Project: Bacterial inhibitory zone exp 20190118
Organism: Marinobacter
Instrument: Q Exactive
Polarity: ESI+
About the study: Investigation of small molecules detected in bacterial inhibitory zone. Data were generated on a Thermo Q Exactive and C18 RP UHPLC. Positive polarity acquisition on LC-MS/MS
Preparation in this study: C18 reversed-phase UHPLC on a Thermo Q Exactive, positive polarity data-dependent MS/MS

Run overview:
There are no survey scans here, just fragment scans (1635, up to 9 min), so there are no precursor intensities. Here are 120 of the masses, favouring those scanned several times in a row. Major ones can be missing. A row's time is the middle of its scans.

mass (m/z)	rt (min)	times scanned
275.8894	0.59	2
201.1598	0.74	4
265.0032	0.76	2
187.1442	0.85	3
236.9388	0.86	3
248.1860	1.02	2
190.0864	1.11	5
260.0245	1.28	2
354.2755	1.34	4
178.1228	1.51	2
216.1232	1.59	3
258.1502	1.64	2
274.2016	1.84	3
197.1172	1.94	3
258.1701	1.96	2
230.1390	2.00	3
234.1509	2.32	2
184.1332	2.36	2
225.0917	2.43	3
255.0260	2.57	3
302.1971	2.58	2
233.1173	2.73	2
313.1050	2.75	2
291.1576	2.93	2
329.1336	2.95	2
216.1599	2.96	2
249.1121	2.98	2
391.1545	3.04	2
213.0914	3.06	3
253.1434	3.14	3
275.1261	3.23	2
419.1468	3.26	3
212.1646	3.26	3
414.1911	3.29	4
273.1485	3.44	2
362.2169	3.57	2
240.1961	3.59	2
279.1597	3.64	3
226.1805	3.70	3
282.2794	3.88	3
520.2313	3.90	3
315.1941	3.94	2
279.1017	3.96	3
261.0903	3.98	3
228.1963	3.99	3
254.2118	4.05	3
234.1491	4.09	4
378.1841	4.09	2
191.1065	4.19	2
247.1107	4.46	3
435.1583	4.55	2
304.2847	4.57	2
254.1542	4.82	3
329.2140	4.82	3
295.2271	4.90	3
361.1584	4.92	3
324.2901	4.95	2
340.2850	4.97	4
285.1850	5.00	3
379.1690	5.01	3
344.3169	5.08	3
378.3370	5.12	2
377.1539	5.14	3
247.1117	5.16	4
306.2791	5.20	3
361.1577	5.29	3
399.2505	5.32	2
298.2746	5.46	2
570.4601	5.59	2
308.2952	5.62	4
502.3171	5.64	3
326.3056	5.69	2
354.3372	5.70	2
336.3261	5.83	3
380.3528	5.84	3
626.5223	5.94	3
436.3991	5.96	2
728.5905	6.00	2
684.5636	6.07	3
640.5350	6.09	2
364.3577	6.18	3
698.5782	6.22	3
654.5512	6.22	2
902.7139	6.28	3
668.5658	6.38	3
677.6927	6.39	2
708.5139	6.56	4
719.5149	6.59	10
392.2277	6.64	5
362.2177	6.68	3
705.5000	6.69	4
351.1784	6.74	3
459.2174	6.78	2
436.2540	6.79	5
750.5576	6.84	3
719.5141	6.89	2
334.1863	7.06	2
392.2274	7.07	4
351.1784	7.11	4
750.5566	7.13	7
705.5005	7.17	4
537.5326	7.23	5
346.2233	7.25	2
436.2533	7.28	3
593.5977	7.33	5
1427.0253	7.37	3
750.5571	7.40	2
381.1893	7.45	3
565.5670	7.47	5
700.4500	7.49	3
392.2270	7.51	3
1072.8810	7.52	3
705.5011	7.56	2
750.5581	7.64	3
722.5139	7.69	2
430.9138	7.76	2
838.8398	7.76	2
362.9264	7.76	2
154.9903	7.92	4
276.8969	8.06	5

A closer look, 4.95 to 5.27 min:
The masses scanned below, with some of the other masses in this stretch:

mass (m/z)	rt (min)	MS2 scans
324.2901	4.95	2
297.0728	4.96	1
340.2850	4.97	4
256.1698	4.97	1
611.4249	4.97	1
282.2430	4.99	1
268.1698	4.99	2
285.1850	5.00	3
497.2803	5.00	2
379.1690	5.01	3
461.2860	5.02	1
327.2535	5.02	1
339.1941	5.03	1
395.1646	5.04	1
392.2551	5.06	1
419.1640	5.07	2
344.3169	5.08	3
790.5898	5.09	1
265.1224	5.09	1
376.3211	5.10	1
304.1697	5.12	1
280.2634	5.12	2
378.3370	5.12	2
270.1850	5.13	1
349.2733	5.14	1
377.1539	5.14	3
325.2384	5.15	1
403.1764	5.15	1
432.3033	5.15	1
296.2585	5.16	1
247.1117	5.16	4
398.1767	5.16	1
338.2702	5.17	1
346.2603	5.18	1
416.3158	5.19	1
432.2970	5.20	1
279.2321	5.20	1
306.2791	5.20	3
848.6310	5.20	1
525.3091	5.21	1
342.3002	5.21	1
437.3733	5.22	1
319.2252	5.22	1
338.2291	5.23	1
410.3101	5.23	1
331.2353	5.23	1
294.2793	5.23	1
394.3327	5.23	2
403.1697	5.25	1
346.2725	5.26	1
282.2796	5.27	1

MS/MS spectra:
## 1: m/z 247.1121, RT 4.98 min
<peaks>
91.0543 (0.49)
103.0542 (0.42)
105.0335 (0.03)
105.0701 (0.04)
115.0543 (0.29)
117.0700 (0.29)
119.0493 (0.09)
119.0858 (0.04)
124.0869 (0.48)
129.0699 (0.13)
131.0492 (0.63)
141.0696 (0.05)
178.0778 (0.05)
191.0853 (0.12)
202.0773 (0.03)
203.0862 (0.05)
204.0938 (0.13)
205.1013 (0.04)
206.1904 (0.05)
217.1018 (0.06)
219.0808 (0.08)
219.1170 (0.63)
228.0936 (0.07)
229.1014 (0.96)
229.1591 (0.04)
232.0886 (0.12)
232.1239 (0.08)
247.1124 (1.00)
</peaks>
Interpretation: The ion is C18H15O+. (p = 1.00).
Fragment ions: 91.0543 C7H7+ (loss of C11H8O) | 103.0542 C8H7+ (loss of C10H8O) | 105.0701 C8H9+ (loss of C10H6O) | 115.0543 C9H7+ (loss of C9H8O) | 117.0700 C9H9+ (loss of C9H6O) | 119.0493 C8H7O+ (loss of C10H8) | 129.0699 C10H9+ (loss of C8H6O) | 131.0492 C9H7O+ (loss of C9H8) | 141.0696 C11H9+ (loss of C7H6O) | 191.0853 C15H11+ (loss of C3H4O) | 203.0862 C16H11+ (loss of C2H4O) | 204.0938 C16H12+• | 205.1013 C16H13+ (loss of C2H2O) | 217.1018 C17H13+ (loss of CH2O) | 219.0808 C16H11O+ (loss of C2H4) | 219.1170 C17H15+ (loss of CO) | 229.1014 C18H13+ (loss of H2O) | 232.0886 C17H12O+• | 247.1124 precursor

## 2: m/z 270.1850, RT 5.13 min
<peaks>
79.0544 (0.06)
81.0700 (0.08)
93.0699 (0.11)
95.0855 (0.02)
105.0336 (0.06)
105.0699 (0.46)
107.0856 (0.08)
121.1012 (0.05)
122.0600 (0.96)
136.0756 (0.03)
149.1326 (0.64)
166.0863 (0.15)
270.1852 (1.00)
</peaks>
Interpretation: Ion C18H24NO+, likely [M+H]+ of C18H23NO; structure open. (p = 0.99). Likely class: Benzene and substituted derivatives.
Fragment ions: 79.0544 C6H7+ (loss of C12H17NO) | 81.0700 C6H9+ (loss of C12H15NO) | 93.0699 C7H9+ (loss of C11H15NO) | 105.0336 C7H5O+ (loss of C11H19N) | 105.0699 C8H9+ (loss of C10H15NO) | 107.0856 C8H11+ (loss of C10H13NO) | 121.1012 C9H13+ (loss of C9H11NO) | 122.0600 C7H8NO+ (loss of C11H16) | 149.1326 C11H17+ (loss of C7H7NO) | 270.1852 precursor

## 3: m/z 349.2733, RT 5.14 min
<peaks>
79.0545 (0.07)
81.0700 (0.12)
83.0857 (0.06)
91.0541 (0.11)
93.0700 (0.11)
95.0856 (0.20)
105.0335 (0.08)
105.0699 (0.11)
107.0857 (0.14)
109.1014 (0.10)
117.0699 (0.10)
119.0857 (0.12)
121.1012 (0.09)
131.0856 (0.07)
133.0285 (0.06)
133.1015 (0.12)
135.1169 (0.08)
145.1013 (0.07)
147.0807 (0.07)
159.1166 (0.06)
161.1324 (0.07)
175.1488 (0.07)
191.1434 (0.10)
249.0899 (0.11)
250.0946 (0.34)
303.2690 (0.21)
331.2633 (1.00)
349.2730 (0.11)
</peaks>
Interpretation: The ion is C22H37O3+. (p = 1.00).
Fragment ions: 79.0545 C6H7+ | 81.0700 C6H9+ | 83.0857 C6H11+ | 91.0541 C7H7+ | 93.0700 C7H9+ | 95.0856 C7H11+ | 105.0335 C7H5O+ | 105.0699 C8H9+ | 107.0857 C8H11+ | 109.1014 C8H13+ | 117.0699 C9H9+ | 119.0857 C9H11+ | 121.1012 C9H13+ | 131.0856 C10H11+ | 133.0285 C8H5O2+ | 133.1015 C10H13+ | 135.1169 C10H15+ | 145.1013 C11H13+ | 147.0807 C10H11O+ | 159.1166 C12H15+ (loss of C10H22O3) | 161.1324 C12H17+ (loss of C10H20O3) | 175.1488 C13H19+ (loss of C9H18O3) | 191.1434 C13H19O+ (loss of C9H18O2) | 303.2690 C21H35O+ (loss of CH2O2) | 331.2633 C22H35O2+ (loss of H2O) | 349.2730 precursor
Chance of each structure for C22H36O3 [M+H]+: CC=Cc1oc(CCCCCCCCCCCCC(=O)O)c(C)c1C (in silico), p=6% | CCCC=Cc1oc(CCCCCCCCCCC(=O)O)c(C)c1C, p=6% | none of these, p=88%

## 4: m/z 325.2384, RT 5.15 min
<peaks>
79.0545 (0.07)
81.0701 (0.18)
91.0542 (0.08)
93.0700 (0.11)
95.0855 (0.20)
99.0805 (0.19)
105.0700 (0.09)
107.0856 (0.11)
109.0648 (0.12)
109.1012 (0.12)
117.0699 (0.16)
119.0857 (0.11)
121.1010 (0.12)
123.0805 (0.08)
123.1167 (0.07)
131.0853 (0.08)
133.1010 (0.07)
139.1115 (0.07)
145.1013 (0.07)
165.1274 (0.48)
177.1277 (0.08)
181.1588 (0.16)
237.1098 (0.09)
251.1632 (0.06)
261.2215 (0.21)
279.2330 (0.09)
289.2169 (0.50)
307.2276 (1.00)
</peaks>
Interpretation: Level 3: related to FA 18:2;O, with +CO (+27.9949 Da). That gives C19H32O4 ([M+H]+). The scaffold is a hypothesis.
Fragment ions: 79.0545 C6H7+ | 81.0701 C6H9+ | 93.0700 C7H9+ | 95.0855 C7H11+ | 99.0805 C6H11O+ | 105.0700 C8H9+ | 107.0856 C8H11+ | 109.0648 C7H9O+ | 109.1012 C8H13+ | 119.0857 C9H11+ | 121.1010 C9H13+ | 123.0805 C8H11O+ | 123.1167 C9H15+ | 131.0853 C10H11+ | 133.1010 C10H13+ (loss of C9H20O4) | 139.1115 C9H15O+ (loss of C10H18O3) | 145.1013 C11H13+ | 165.1274 C11H17O+ (loss of C8H16O3) | 177.1277 C12H17O+ (loss of C7H16O3) | 181.1588 C12H21O+ (loss of C7H12O3) | 251.1632 C15H23O3+ (loss of C4H10O) | 261.2215 C18H29O+ (loss of CH2O2 + H2O) | 279.2330 C18H31O2+ (loss of CH2O2) | 289.2169 C19H29O2+ (loss of 2 H2O) | 307.2276 C19H31O3+ (loss of H2O)

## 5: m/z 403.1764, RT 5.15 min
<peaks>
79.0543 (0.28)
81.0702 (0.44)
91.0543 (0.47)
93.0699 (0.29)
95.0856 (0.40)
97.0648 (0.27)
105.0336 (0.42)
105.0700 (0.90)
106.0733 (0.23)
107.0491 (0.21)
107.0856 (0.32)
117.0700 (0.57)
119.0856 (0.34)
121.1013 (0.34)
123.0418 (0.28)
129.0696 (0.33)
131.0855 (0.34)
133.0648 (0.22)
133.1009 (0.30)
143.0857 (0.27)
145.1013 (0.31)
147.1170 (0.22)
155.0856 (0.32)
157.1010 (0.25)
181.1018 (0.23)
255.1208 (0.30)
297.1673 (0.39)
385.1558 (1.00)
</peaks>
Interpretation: Fragments with one fitting formula: 157.1010 C12H13+, 155.0856 C12H11+, 147.1170 C11H15+, 145.1013 C11H13+, 143.0857 C11H11+, 133.1009 C10H13+, 131.0855 C10H11+, 129.0696 C10H9+, 121.1013 C9H13+, 119.0856 C9H11+, 117.0700 C9H9+, 107.0856 C8H11+, 105.0700 C8H9+, 95.0856 C7H11+, 93.0699 C7H9+, 91.0543 C7H7+, 81.0702 C6H9+, 79.0543 C6H7+.

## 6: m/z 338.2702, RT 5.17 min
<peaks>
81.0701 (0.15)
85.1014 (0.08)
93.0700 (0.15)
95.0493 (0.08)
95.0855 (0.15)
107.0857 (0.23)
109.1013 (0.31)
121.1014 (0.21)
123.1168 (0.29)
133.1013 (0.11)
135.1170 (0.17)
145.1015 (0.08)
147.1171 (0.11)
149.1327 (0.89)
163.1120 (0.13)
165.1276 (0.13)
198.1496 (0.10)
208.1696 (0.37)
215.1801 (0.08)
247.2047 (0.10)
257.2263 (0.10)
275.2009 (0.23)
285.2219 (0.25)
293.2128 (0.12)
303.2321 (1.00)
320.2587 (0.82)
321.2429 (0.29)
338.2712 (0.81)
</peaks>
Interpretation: The ion is C20H36NO3+. (p = 1.00).
Fragment ions: 81.0701 C6H9+ | 85.1014 C6H13+ | 93.0700 C7H9+ | 95.0493 C6H7O+ | 95.0855 C7H11+ | 107.0857 C8H11+ | 109.1013 C8H13+ | 121.1014 C9H13+ | 123.1168 C9H15+ | 133.1013 C10H13+ | 135.1170 C10H15+ | 145.1015 C11H13+ | 147.1171 C11H15+ (loss of C9H21NO3) | 149.1327 C11H17+ (loss of C9H19NO3) | 163.1120 C11H15O+ (loss of C9H21NO2) | 165.1276 C11H17O+ (loss of C9H19NO2) | 198.1496 C11H20NO2+ (loss of C9H16O) | 208.1696 C13H22NO+ (loss of C7H14O2) | 247.2047 C17H27O+ (loss of C3H9NO2) | 257.2263 C19H29+ | 275.2009 C18H27O2+ | 285.2219 C20H29O+ (loss of 2 H2O + NH3) | 293.2128 C18H29O3+ (loss of C2H7N) | 303.2321 C20H31O2+ (loss of H2O + NH3) | 320.2587 C20H34NO2+ (loss of H2O) | 321.2429 C20H33O3+ (loss of NH3) | 338.2712 precursor

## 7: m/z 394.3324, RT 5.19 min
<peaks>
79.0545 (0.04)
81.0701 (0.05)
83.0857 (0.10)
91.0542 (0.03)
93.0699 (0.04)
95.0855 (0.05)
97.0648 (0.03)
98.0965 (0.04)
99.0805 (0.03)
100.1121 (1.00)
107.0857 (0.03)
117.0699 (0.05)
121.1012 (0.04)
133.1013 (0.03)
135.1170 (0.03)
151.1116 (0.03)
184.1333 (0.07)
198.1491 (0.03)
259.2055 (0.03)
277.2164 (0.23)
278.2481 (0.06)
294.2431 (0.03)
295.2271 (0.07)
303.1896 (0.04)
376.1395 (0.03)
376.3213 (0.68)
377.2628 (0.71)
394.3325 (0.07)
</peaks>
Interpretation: Ion C24H44NO3+, likely [M+H]+ of C24H43NO3; structure open. (p = 0.95).
Fragment ions: 79.0545 C6H7+ | 81.0701 C6H9+ | 83.0857 C6H11+ | 93.0699 C7H9+ | 95.0855 C7H11+ | 100.1121 C6H14N+ | 117.0699 C9H9+ | 184.1333 C10H18NO2+ | 277.2164 C18H29O2+ (loss of C6H15NO) | 278.2481 C18H32NO+ (loss of C6H12O2) | 295.2271 C18H31O3+ (loss of C6H13N) | 376.3213 C24H42NO2+ (loss of H2O) | 394.3325 precursor

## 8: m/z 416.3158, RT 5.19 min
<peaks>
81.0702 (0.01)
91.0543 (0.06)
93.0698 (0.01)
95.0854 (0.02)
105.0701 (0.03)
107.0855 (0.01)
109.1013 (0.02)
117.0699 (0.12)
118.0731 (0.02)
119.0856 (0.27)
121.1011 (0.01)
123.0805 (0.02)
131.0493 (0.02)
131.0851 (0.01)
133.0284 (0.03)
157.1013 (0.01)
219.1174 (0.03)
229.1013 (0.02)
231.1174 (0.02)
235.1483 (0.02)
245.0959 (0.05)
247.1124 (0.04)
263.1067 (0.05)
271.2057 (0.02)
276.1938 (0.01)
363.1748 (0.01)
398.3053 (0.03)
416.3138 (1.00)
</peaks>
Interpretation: Appears at about the same time as scan 7, and the two masses fit one molecule, C24H43NO3, as [M+H]+ there and [M+Na]+ here. Without that clue: The ion is C26H42NO3+. (p = 0.99).
Fragment ions: 81.0702 C6H9+ | 91.0543 C7H7+ | 93.0698 C7H9+ | 95.0854 C7H11+ | 105.0701 C8H9+ | 107.0855 C8H11+ | 109.1013 C8H13+ | 117.0699 C9H9+ | 119.0856 C9H11+ | 121.1011 C9H13+ | 123.0805 C8H11O+ | 131.0493 C9H7O+ | 131.0851 C10H11+ | 133.0284 C8H5O2+ | 157.1013 C12H13+ | 219.1174 C17H15+ | 271.2057 C19H27O+ (loss of C7H15NO2) | 398.3053 C26H40NO2+ (loss of H2O) | 416.3138 precursor

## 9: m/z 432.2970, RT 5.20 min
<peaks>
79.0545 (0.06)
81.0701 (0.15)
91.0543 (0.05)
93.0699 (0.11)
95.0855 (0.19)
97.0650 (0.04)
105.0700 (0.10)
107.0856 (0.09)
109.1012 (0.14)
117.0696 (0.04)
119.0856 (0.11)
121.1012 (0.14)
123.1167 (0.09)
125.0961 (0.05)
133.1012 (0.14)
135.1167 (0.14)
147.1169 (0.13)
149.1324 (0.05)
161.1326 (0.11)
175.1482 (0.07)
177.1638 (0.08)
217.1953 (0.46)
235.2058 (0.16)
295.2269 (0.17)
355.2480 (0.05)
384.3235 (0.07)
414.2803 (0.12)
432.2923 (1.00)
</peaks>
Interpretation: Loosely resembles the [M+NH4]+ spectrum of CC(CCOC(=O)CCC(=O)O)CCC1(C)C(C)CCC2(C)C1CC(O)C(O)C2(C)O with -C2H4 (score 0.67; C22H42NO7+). Tentative formulas, best first: C22H42NO7+ 0.33. Fragments with one fitting formula: 161.1326 C12H17+, 149.1324 C11H17+, 147.1169 C11H15+, 135.1167 C10H15+, 133.1012 C10H13+, 123.1167 C9H15+, 121.1012 C9H13+, 119.0856 C9H11+, 117.0696 C9H9+, 109.1012 C8H13+, 107.0856 C8H11+, 105.0700 C8H9+, 97.0650 C6H9O+, 95.0855 C7H11+, 93.0699 C7H9+, 91.0543 C7H7+, 81.0701 C6H9+, 79.0545 C6H7+.

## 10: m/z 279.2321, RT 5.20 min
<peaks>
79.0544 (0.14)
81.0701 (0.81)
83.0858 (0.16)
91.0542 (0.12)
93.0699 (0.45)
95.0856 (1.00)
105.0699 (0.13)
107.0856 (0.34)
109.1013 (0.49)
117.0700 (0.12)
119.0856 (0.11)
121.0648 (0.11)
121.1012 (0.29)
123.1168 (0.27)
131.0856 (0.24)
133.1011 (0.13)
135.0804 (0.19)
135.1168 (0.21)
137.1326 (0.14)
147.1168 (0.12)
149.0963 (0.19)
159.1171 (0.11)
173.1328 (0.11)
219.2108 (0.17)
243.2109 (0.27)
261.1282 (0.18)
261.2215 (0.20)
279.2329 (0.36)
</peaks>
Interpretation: The ion is C18H31O2+. (p = 1.00). Likely class: Fatty Acyls.
Fragment ions: 79.0544 C6H7+ | 81.0701 C6H9+ (loss of C12H22O2) | 83.0858 C6H11+ (loss of C12H20O2) | 91.0542 C7H7+ (loss of C11H24O2) | 93.0699 C7H9+ (loss of C11H22O2) | 95.0856 C7H11+ (loss of C11H20O2) | 105.0699 C8H9+ (loss of C10H22O2) | 107.0856 C8H11+ (loss of C10H20O2) | 109.1013 C8H13+ (loss of C10H18O2) | 117.0700 C9H9+ | 119.0856 C9H11+ (loss of C9H20O2) | 121.0648 C8H9O+ (loss of C10H22O) | 121.1012 C9H13+ (loss of C9H18O2) | 123.1168 C9H15+ (loss of C9H16O2) | 131.0856 C10H11+ | 133.1011 C10H13+ (loss of C8H18O2) | 135.0804 C9H11O+ (loss of C9H20O) | 135.1168 C10H15+ (loss of C8H16O2) | 137.1326 C10H17+ (loss of C8H14O2) | 147.1168 C11H15+ (loss of C7H16O2) | 149.0963 C10H13O+ (loss of C8H18O) | 219.2108 C16H27+ (loss of C2H4O2) | 243.2109 C18H27+ (loss of 2 H2O) | 261.2215 C18H29O+ (loss of H2O) | 279.2329 precursor

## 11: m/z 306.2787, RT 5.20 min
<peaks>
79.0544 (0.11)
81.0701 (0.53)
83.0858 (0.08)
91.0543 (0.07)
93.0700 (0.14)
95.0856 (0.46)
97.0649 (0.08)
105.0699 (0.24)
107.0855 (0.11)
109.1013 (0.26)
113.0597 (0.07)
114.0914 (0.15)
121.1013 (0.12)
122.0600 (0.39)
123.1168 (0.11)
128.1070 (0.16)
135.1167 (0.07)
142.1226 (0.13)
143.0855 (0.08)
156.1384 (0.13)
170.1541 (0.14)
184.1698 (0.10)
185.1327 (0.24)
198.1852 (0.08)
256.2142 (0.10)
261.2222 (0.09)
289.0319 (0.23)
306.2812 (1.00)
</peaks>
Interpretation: Ion C20H36NO+, likely [M+H]+ of C20H35NO; structure open. (p = 0.83).
Fragment ions: 79.0544 C6H7+ | 81.0701 C6H9+ | 83.0858 C6H11+ | 91.0543 C7H7+ | 93.0700 C7H9+ | 95.0856 C7H11+ | 97.0649 C6H9O+ | 105.0699 C8H9+ | 107.0855 C8H11+ (loss of C12H25NO) | 109.1013 C8H13+ (loss of C12H23NO) | 114.0914 C6H12NO+ (loss of C14H24) | 121.1013 C9H13+ (loss of C11H23NO) | 122.0600 C7H8NO+ (loss of C13H28) | 123.1168 C9H15+ (loss of C11H21NO) | 128.1070 C7H14NO+ (loss of C13H22) | 135.1167 C10H15+ (loss of C10H21NO) | 142.1226 C8H16NO+ (loss of C12H20) | 143.0855 C11H11+ | 156.1384 C9H18NO+ (loss of C11H18) | 170.1541 C10H20NO+ (loss of C10H16) | 184.1698 C11H22NO+ (loss of C9H14) | 198.1852 C12H24NO+ (loss of C8H12) | 261.2222 C18H29O+ (loss of C2H7N) | 306.2812 precursor

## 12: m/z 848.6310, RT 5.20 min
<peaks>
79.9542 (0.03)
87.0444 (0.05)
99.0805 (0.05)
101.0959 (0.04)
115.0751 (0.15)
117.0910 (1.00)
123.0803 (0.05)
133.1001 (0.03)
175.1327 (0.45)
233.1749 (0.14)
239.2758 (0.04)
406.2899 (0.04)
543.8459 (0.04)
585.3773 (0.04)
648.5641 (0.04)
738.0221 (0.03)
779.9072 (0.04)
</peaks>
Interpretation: [M+NH4]+ of C42H86O15, probably CC(O)COC(C)COC(C)COC(C)COC(C)COC(C)COC(C)COC(C)COC(C)COC(C)COC(C)COC(C)COC(C)COC(C)CO. (p = 0.77). Likely class: Organooxygen compounds.
Fragment ions: 87.0444 C4H7O2+ | 99.0805 C6H11O+ | 115.0751 C6H11O2+ | 117.0910 C6H13O2+ | 123.0803 C8H11O+ | 175.1327 C9H19O3+ | 233.1749 C12H25O4+
Chance of each structure for C42H86O15 [M+NH4]+: CC(O)COC(C)COC(C)COC(C)COC(C)COC(C)COC(C)COC(C)COC(C)COC(C)COC(C)COC(C)COC(C)COC(C)CO, p=77% | none of these, p=23%

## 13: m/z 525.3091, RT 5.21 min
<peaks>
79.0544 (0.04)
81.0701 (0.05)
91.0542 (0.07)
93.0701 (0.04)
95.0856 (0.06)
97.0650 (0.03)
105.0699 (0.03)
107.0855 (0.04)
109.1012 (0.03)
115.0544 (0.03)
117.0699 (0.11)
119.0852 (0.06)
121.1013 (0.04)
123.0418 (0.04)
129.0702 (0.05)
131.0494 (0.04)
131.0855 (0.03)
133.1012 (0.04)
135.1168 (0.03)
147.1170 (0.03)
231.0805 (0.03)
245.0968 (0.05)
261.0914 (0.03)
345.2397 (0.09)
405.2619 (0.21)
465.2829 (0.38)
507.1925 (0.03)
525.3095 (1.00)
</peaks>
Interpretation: Fragments with one fitting formula: 147.1170 C11H15+, 135.1168 C10H15+, 133.1012 C10H13+, 131.0855 C10H11+, 129.0702 C10H9+, 121.1013 C9H13+, 119.0852 C9H11+, 117.0699 C9H9+, 115.0544 C9H7+, 109.1012 C8H13+, 107.0855 C8H11+, 105.0699 C8H9+, 97.0650 C6H9O+, 95.0856 C7H11+, 93.0701 C7H9+, 91.0542 C7H7+, 81.0701 C6H9+, 79.0544 C6H7+.

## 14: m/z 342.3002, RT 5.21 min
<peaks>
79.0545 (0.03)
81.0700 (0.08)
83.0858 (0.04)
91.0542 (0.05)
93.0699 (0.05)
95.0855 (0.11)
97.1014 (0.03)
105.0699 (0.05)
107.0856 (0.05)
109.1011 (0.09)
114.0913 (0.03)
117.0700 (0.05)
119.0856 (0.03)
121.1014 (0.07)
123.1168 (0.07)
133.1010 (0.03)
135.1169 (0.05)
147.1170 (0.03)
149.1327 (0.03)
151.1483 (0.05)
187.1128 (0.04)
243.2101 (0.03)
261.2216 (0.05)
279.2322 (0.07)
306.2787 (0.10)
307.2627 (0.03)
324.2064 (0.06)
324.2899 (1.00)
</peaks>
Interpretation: The ion is C20H40NO3+. (p = 1.00).
Fragment ions: 81.0700 C6H9+ | 83.0858 C6H11+ | 91.0542 C7H7+ | 93.0699 C7H9+ | 95.0855 C7H11+ | 105.0699 C8H9+ | 107.0856 C8H11+ | 109.1011 C8H13+ | 117.0700 C9H9+ | 121.1014 C9H13+ | 123.1168 C9H15+ | 135.1169 C10H15+ | 151.1483 C11H19+ (loss of C9H21NO3) | 261.2216 C18H29O+ | 279.2322 C18H31O2+ | 306.2787 C20H36NO+ (loss of 2 H2O) | 324.2899 C20H38NO2+ (loss of H2O)

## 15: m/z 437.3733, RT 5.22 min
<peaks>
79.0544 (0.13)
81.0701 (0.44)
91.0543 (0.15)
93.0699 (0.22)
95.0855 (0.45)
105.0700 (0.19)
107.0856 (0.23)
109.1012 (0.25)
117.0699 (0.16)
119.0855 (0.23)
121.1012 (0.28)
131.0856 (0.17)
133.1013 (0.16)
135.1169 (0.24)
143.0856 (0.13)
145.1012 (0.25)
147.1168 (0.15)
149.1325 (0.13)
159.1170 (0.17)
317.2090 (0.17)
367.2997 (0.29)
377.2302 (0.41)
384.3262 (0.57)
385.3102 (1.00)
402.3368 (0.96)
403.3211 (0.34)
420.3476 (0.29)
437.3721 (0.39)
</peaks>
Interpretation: Tentative formulas, best first: C26H49N2O3+ 0.92. The first would be C26H48N2O3 as [M+H]+. Under C26H49N2O3+: fragment formulas: 420.3476 C26H46NO3+, 402.3368 C26H44NO2+, 384.3262 C26H42NO+, 159.1170 C12H15+, 149.1325 C11H17+, 147.1168 C11H15+, 145.1012 C11H13+, 143.0856 C11H11+, 135.1169 C10H15+, 133.1013 C10H13+, 131.0856 C10H11+, 121.1012 C9H13+, 119.0855 C9H11+, 117.0699 C9H9+, 109.1012 C8H13+, 107.0856 C8H11+, 105.0700 C8H9+, 95.0855 C7H11+, 93.0699 C7H9+, 91.0543 C7H7+, 81.0701 C6H9+, 79.0544 C6H7+. Neutral losses: NH3 to 420.3476, H2O + NH3 to 402.3368.

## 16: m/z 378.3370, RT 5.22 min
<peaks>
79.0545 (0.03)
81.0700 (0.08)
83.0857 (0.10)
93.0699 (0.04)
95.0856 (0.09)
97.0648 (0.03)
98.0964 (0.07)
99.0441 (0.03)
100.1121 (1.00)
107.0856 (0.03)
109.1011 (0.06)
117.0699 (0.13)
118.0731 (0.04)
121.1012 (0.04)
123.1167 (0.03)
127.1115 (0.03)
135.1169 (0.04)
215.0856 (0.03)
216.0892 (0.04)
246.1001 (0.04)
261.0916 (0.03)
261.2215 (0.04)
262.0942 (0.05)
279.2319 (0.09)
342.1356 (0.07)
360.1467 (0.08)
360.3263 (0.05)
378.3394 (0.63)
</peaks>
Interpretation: Ion C24H44NO2+, likely [M+H]+ of C24H43NO2; structure open. (p = 0.86).
Fragment ions: 81.0700 C6H9+ | 83.0857 C6H11+ | 95.0856 C7H11+ | 98.0964 C6H12N+ | 100.1121 C6H14N+ | 109.1011 C8H13+ | 117.0699 C9H9+ | 261.2215 C18H29O+ (loss of C6H15NO) | 279.2319 C18H31O2+ (loss of C6H13N) | 360.3263 C24H42NO+ (loss of H2O) | 378.3394 precursor

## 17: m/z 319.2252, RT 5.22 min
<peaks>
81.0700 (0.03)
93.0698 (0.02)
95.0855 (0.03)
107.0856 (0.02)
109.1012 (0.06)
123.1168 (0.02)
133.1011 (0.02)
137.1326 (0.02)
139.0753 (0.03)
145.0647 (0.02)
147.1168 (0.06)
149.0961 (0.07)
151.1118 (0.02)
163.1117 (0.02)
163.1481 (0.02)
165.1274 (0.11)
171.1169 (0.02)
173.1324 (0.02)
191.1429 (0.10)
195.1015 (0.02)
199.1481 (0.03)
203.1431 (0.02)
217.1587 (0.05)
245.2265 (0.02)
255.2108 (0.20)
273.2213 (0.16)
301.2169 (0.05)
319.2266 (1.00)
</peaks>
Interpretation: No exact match. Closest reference: 7-hydroxy-1,4a-dimethyl-9-oxo-7-propan-2-yl-2,3,4,4b,5,6,10,10a-octahydrophenanthrene-1-carboxylic acid, CC(C)C1(O)C=C2C(=O)CC3C(C)(C(=O)O)CCCC3(C)C2CC1 ([M+H-H2O]+ 317.2111), shifted by +2.0157 (+H2). That gives C20H31O3+. Probably two more hydrogens (a reduced form); the site is not known. Treat the relationship as a lead only.
Fragment ions: 81.0700 C6H9+ | 93.0698 C7H9+ | 95.0855 C7H11+ | 107.0856 C8H11+ | 109.1012 C8H13+ | 123.1168 C9H15+ (loss of C11H16O3) | 133.1011 C10H13+ (loss of C10H18O3) | 137.1326 C10H17+ (loss of C10H14O3) | 139.0753 C8H11O2+ (loss of C12H20O) | 147.1168 C11H15+ (loss of C9H16O3) | 149.0961 C10H13O+ (loss of C10H18O2) | 151.1118 C10H15O+ (loss of C10H16O2) | 163.1117 C11H15O+ (loss of C9H16O2) | 163.1481 C12H19+ (loss of C8H12O3) | 165.1274 C11H17O+ (loss of C9H14O2) | 173.1324 C13H17+ (loss of C7H14O3) | 191.1429 C13H19O+ (loss of C7H12O2) | 199.1481 C15H19+ (loss of C5H12O3) | 203.1431 C14H19O+ (loss of C6H12O2) | 217.1587 C15H21O+ (loss of C5H10O2) | 245.2265 C18H29+ (loss of C2H2O3) | 255.2108 C19H27+ (loss of CH2O2 + H2O) | 273.2213 C19H29O+ (loss of CH2O2) | 301.2169 C20H29O2+ (loss of H2O) | 319.2266 precursor

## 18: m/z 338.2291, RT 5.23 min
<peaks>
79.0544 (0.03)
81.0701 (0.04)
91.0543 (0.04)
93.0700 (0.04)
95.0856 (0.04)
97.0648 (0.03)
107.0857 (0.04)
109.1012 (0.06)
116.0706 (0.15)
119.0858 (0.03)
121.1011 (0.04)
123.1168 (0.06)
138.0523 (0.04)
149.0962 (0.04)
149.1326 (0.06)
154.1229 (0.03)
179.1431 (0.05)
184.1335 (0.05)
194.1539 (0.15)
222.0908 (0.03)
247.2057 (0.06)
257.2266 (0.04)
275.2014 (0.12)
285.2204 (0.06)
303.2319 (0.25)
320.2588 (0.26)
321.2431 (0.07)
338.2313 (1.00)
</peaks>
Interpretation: Ion C17H33NNaO4+, likely [M+Na]+ of C17H33NO4; structure open. This ion alone may not settle the call. (p = 0.82).
Fragment ions: 79.0544 C6H7+ | 81.0701 C6H9+ | 91.0543 C7H7+ | 93.0700 C7H9+ | 95.0856 C7H11+ | 97.0648 C6H9O+ | 107.0857 C8H11+ | 109.1012 C8H13+ | 116.0706 C5H10NO2+ | 119.0858 C9H11+ | 121.1011 C9H13+ | 123.1168 C9H15+ | 138.0523 C5H9NNaO2+ | 149.0962 C10H13O+ | 149.1326 C11H17+ | 154.1229 C9H16NO+ (loss of C8H17NaO3) | 179.1431 C12H19O+ | 184.1335 C10H18NO2+ (loss of C7H15NaO2) | 194.1539 C12H20NO+ | 247.2057 C17H27O+ | 338.2313 precursor

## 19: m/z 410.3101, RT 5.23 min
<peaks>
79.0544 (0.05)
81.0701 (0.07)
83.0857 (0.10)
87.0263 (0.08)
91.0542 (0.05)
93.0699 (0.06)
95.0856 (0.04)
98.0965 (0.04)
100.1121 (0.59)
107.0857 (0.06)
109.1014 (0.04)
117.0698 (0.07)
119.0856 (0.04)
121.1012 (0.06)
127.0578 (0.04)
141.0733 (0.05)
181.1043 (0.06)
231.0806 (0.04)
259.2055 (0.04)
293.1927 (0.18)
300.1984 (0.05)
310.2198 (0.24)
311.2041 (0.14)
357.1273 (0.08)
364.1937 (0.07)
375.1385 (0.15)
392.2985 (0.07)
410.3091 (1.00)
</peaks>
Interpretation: Tentative formulas, best first: C24H44NO2S+ 0.68. The first would be C24H43NO2S as [M+H]+. Under C24H44NO2S+: assigned product ions: 392.2985 C24H42NOS+, 311.2041 C18H31O2S+, 310.2198 C18H32NOS+, 300.1984 C16H30NO2S+, 293.1927 C18H29OS+, 259.2055 C18H27O+, 181.1043 C11H17S+, 141.0733 C8H13S+, 127.0578 C7H11S+, 121.1012 C9H13+, 119.0856 C9H11+, 117.0698 C9H9+, 109.1014 C8H13+, 107.0857 C8H11+, 100.1121 C6H14N+, 98.0965 C6H12N+, 95.0856 C7H11+, 93.0699 C7H9+, 91.0542 C7H7+, 87.0263 C4H7S+, 83.0857 C6H11+, 81.0701 C6H9+, 79.0544 C6H7+. Neutral losses: H2O to 392.2985.

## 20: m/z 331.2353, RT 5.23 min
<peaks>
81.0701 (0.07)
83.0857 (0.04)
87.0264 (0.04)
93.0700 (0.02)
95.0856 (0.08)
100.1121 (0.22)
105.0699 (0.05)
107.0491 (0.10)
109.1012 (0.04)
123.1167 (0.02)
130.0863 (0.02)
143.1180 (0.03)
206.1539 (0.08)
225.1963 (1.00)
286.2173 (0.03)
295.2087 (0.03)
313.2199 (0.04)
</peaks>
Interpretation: Fragments with one fitting formula: 100.1121 C6H14N+, 95.0856 C7H11+, 81.0701 C6H9+.

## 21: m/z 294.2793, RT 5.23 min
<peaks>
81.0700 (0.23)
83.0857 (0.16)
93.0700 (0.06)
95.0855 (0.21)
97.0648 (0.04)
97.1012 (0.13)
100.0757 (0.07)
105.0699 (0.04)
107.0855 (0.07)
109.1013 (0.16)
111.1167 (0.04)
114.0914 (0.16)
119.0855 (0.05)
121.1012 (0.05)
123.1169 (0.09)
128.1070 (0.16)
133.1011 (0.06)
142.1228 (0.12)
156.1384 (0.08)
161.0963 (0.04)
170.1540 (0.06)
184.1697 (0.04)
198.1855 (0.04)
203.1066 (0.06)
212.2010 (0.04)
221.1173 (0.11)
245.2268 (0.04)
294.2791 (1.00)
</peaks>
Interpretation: Tentatively the lipid FA 18:2 amide of methylamine (C19H35NO, [M+H]+). (p = 0.70).
Fragment ions: 81.0700 C6H9+ | 83.0857 C6H11+ | 93.0700 C7H9+ | 95.0855 C7H11+ (loss of C12H25NO) | 97.0648 C6H9O+ (loss of C13H27N) | 97.1012 C7H13+ (loss of C12H23NO) | 100.0757 C5H10NO+ (loss of C14H26) | 105.0699 C8H9+ | 107.0855 C8H11+ (loss of C11H25NO) | 109.1013 C8H13+ (loss of C11H23NO) | 111.1167 C8H15+ (loss of C11H21NO) | 114.0914 C6H12NO+ (loss of C13H24) | 119.0855 C9H11+ | 121.1012 C9H13+ (loss of C10H23NO) | 123.1169 C9H15+ (loss of C10H21NO) | 128.1070 C7H14NO+ (loss of C12H22) | 133.1011 C10H13+ | 142.1228 C8H16NO+ (loss of C11H20) | 156.1384 C9H18NO+ (loss of C10H18) | 170.1540 C10H20NO+ (loss of C9H16) | 184.1697 C11H22NO+ (loss of C8H14) | 198.1855 C12H24NO+ (loss of C7H12) | 212.2010 C13H26NO+ (loss of C6H10) | 245.2268 C18H29+ | 294.2791 precursor

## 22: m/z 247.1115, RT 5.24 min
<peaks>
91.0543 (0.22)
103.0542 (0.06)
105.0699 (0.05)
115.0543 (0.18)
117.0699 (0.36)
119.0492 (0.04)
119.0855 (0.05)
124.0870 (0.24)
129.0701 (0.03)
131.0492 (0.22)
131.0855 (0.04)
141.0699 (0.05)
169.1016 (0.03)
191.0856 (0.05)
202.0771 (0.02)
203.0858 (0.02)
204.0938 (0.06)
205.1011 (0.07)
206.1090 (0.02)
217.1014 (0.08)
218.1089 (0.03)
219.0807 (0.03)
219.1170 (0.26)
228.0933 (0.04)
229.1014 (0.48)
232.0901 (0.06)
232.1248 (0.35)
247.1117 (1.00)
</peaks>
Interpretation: Ion C18H15O+, likely [M+H]+ of C18H14O; structure open. (p = 0.85).
Fragment ions: 91.0543 C7H7+ (loss of C11H8O) | 103.0542 C8H7+ (loss of C10H8O) | 105.0699 C8H9+ (loss of C10H6O) | 115.0543 C9H7+ (loss of C9H8O) | 117.0699 C9H9+ (loss of C9H6O) | 119.0492 C8H7O+ (loss of C10H8) | 129.0701 C10H9+ (loss of C8H6O) | 131.0492 C9H7O+ (loss of C9H8) | 131.0855 C10H11+ (loss of C8H4O) | 141.0699 C11H9+ (loss of C7H6O) | 191.0856 C15H11+ (loss of C3H4O) | 203.0858 C16H11+ (loss of C2H4O) | 204.0938 C16H12+• | 205.1011 C16H13+ (loss of C2H2O) | 217.1014 C17H13+ (loss of CH2O) | 219.0807 C16H11O+ (loss of C2H4) | 219.1170 C17H15+ (loss of CO) | 229.1014 C18H13+ (loss of H2O) | 247.1117 precursor

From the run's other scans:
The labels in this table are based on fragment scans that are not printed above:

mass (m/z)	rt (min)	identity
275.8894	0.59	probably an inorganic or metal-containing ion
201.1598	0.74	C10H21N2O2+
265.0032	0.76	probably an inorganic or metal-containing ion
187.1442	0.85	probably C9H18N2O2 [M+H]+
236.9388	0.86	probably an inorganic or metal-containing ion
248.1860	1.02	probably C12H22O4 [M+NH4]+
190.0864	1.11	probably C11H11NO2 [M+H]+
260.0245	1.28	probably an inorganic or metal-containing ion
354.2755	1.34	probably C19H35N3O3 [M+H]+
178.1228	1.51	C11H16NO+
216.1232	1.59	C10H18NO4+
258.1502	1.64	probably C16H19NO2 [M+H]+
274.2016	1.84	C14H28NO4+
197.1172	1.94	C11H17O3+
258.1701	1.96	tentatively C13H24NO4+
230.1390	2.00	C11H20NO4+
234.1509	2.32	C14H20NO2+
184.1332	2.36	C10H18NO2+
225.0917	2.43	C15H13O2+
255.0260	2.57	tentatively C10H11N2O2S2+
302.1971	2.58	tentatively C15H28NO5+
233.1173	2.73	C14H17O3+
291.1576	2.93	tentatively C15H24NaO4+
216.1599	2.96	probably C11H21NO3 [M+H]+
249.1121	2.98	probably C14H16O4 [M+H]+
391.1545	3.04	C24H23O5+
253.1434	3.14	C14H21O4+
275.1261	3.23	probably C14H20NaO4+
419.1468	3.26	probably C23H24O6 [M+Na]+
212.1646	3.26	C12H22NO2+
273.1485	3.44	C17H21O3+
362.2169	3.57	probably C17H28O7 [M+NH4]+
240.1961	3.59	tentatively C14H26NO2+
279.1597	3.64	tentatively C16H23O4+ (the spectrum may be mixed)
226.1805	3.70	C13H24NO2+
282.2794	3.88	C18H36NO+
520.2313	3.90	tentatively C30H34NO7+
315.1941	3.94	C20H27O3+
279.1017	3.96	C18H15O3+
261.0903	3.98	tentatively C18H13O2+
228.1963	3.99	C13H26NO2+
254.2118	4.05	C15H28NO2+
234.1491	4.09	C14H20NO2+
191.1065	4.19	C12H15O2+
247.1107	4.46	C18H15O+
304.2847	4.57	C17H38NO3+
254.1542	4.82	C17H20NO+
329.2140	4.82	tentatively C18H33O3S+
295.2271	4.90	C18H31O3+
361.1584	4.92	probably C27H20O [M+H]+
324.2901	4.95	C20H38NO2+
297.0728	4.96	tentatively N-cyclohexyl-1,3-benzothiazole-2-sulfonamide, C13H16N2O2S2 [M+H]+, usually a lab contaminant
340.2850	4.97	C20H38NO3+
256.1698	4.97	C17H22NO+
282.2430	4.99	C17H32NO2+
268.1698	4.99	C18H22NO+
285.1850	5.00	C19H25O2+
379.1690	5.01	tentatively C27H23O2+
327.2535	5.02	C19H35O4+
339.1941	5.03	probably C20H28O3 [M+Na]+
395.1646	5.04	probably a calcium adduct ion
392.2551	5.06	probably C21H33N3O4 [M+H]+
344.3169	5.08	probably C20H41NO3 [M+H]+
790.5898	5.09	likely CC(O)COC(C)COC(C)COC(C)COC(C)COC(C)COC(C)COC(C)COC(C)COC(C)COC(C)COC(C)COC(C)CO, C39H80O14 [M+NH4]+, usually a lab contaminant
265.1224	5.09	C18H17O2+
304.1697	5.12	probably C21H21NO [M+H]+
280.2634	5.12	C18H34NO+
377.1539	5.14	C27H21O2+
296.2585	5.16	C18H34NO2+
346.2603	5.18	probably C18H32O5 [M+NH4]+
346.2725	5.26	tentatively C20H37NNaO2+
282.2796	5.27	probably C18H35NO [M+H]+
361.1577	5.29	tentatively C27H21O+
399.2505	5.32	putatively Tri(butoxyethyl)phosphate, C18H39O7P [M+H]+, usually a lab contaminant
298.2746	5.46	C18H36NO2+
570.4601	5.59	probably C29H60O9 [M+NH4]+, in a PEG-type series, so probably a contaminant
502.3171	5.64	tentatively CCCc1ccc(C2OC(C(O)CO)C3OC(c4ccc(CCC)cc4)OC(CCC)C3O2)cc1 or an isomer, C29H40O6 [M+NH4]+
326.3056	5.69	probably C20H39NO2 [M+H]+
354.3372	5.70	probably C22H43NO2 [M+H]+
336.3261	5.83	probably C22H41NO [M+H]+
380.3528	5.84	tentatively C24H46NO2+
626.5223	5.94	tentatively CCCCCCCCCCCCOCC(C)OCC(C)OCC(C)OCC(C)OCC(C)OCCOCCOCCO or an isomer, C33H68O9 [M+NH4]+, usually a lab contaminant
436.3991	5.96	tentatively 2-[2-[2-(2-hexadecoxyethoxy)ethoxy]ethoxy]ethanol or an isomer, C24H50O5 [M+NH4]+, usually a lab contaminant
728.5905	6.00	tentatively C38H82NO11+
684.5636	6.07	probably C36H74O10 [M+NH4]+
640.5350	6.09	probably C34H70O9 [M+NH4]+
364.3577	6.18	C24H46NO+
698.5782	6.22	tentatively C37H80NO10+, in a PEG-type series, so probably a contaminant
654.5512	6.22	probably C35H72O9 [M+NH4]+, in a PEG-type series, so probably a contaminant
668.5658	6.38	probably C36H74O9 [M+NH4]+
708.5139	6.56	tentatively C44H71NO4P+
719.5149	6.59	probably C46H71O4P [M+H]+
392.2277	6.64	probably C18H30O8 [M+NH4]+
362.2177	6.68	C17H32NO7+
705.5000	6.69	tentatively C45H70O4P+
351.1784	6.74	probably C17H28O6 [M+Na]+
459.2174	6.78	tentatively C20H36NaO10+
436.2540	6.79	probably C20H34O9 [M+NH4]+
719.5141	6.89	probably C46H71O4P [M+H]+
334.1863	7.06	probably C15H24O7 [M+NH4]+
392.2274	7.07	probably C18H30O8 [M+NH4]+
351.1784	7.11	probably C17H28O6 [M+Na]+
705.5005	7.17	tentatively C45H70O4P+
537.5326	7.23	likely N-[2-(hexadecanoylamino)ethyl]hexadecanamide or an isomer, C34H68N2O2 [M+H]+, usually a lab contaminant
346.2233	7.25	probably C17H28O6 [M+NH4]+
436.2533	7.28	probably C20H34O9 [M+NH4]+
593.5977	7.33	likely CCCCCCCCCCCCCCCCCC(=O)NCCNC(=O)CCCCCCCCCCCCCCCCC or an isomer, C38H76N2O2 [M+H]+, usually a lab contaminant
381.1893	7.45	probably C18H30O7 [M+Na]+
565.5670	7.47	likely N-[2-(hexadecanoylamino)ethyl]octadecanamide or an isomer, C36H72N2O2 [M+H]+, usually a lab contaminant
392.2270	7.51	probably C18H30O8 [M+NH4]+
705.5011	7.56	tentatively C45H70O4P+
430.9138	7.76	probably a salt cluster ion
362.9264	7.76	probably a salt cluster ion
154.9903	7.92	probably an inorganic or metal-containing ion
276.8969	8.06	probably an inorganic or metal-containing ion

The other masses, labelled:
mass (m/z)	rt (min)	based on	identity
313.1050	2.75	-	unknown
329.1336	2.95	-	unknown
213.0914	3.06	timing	probably [M+H-2H2O]+ of the molecule that gives 249.1121 (C14H16O4)
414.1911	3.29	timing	probably [M+NH4]+ of the molecule that gives 419.1468 (C23H24O6)
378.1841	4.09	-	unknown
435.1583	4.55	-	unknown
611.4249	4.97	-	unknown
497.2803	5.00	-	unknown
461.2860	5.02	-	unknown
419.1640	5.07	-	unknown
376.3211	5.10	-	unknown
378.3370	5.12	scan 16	probably C24H43NO2 [M+H]+
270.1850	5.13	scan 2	probably C18H23NO [M+H]+
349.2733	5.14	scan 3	C22H37O3+
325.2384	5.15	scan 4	probably C19H32O4 [M+H]+
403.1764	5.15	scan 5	unknown
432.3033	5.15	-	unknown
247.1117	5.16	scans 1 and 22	probably C18H14O [M+H]+
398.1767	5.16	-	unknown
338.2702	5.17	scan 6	C20H36NO3+
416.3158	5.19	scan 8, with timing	C26H42NO3+, though it may just be [M+Na]+ of the molecule that gives 394.3327 (C24H43NO3)
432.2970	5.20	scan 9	unknown
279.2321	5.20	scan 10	C18H31O2+
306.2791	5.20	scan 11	probably C20H35NO [M+H]+
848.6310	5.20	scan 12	likely CC(O)COC(C)COC(C)COC(C)COC(C)COC(C)COC(C)COC(C)COC(C)COC(C)COC(C)COC(C)COC(C)COC(C)CO, C42H86O15 [M+NH4]+, usually a lab contaminant
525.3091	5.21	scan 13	unknown
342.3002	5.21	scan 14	C20H40NO3+
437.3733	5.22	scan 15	unknown
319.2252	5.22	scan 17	C20H31O3+
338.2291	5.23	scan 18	probably C17H33NO4 [M+Na]+
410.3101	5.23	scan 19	unknown
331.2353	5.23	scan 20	unknown
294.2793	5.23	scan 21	tentatively FA 18:2 amide of methylamine, C19H35NO [M+H]+
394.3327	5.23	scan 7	probably C24H43NO3 [M+H]+
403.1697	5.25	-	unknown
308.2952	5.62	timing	probably [M+H-H2O]+ of the molecule that gives 326.3056 (C20H39NO2)
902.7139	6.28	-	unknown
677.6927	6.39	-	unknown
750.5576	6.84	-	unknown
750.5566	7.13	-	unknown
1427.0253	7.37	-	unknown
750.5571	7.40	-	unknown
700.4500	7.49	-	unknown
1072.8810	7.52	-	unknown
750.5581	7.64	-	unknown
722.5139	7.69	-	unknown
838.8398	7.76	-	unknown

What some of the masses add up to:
- At 2.98 min, 2 masses probably come from one molecule, C14H16O4: 249.1121 [M+H]+ and 213.0914 [M+H-2H2O]+.
- At 3.26 min, 2 masses probably come from one molecule, C23H24O6: 419.1468 [M+Na]+ and 414.1911 [M+NH4]+.
- At 5.69 min, 2 masses probably come from one molecule, C20H39NO2: 326.3056 [M+H]+ and 308.2952 [M+H-H2O]+.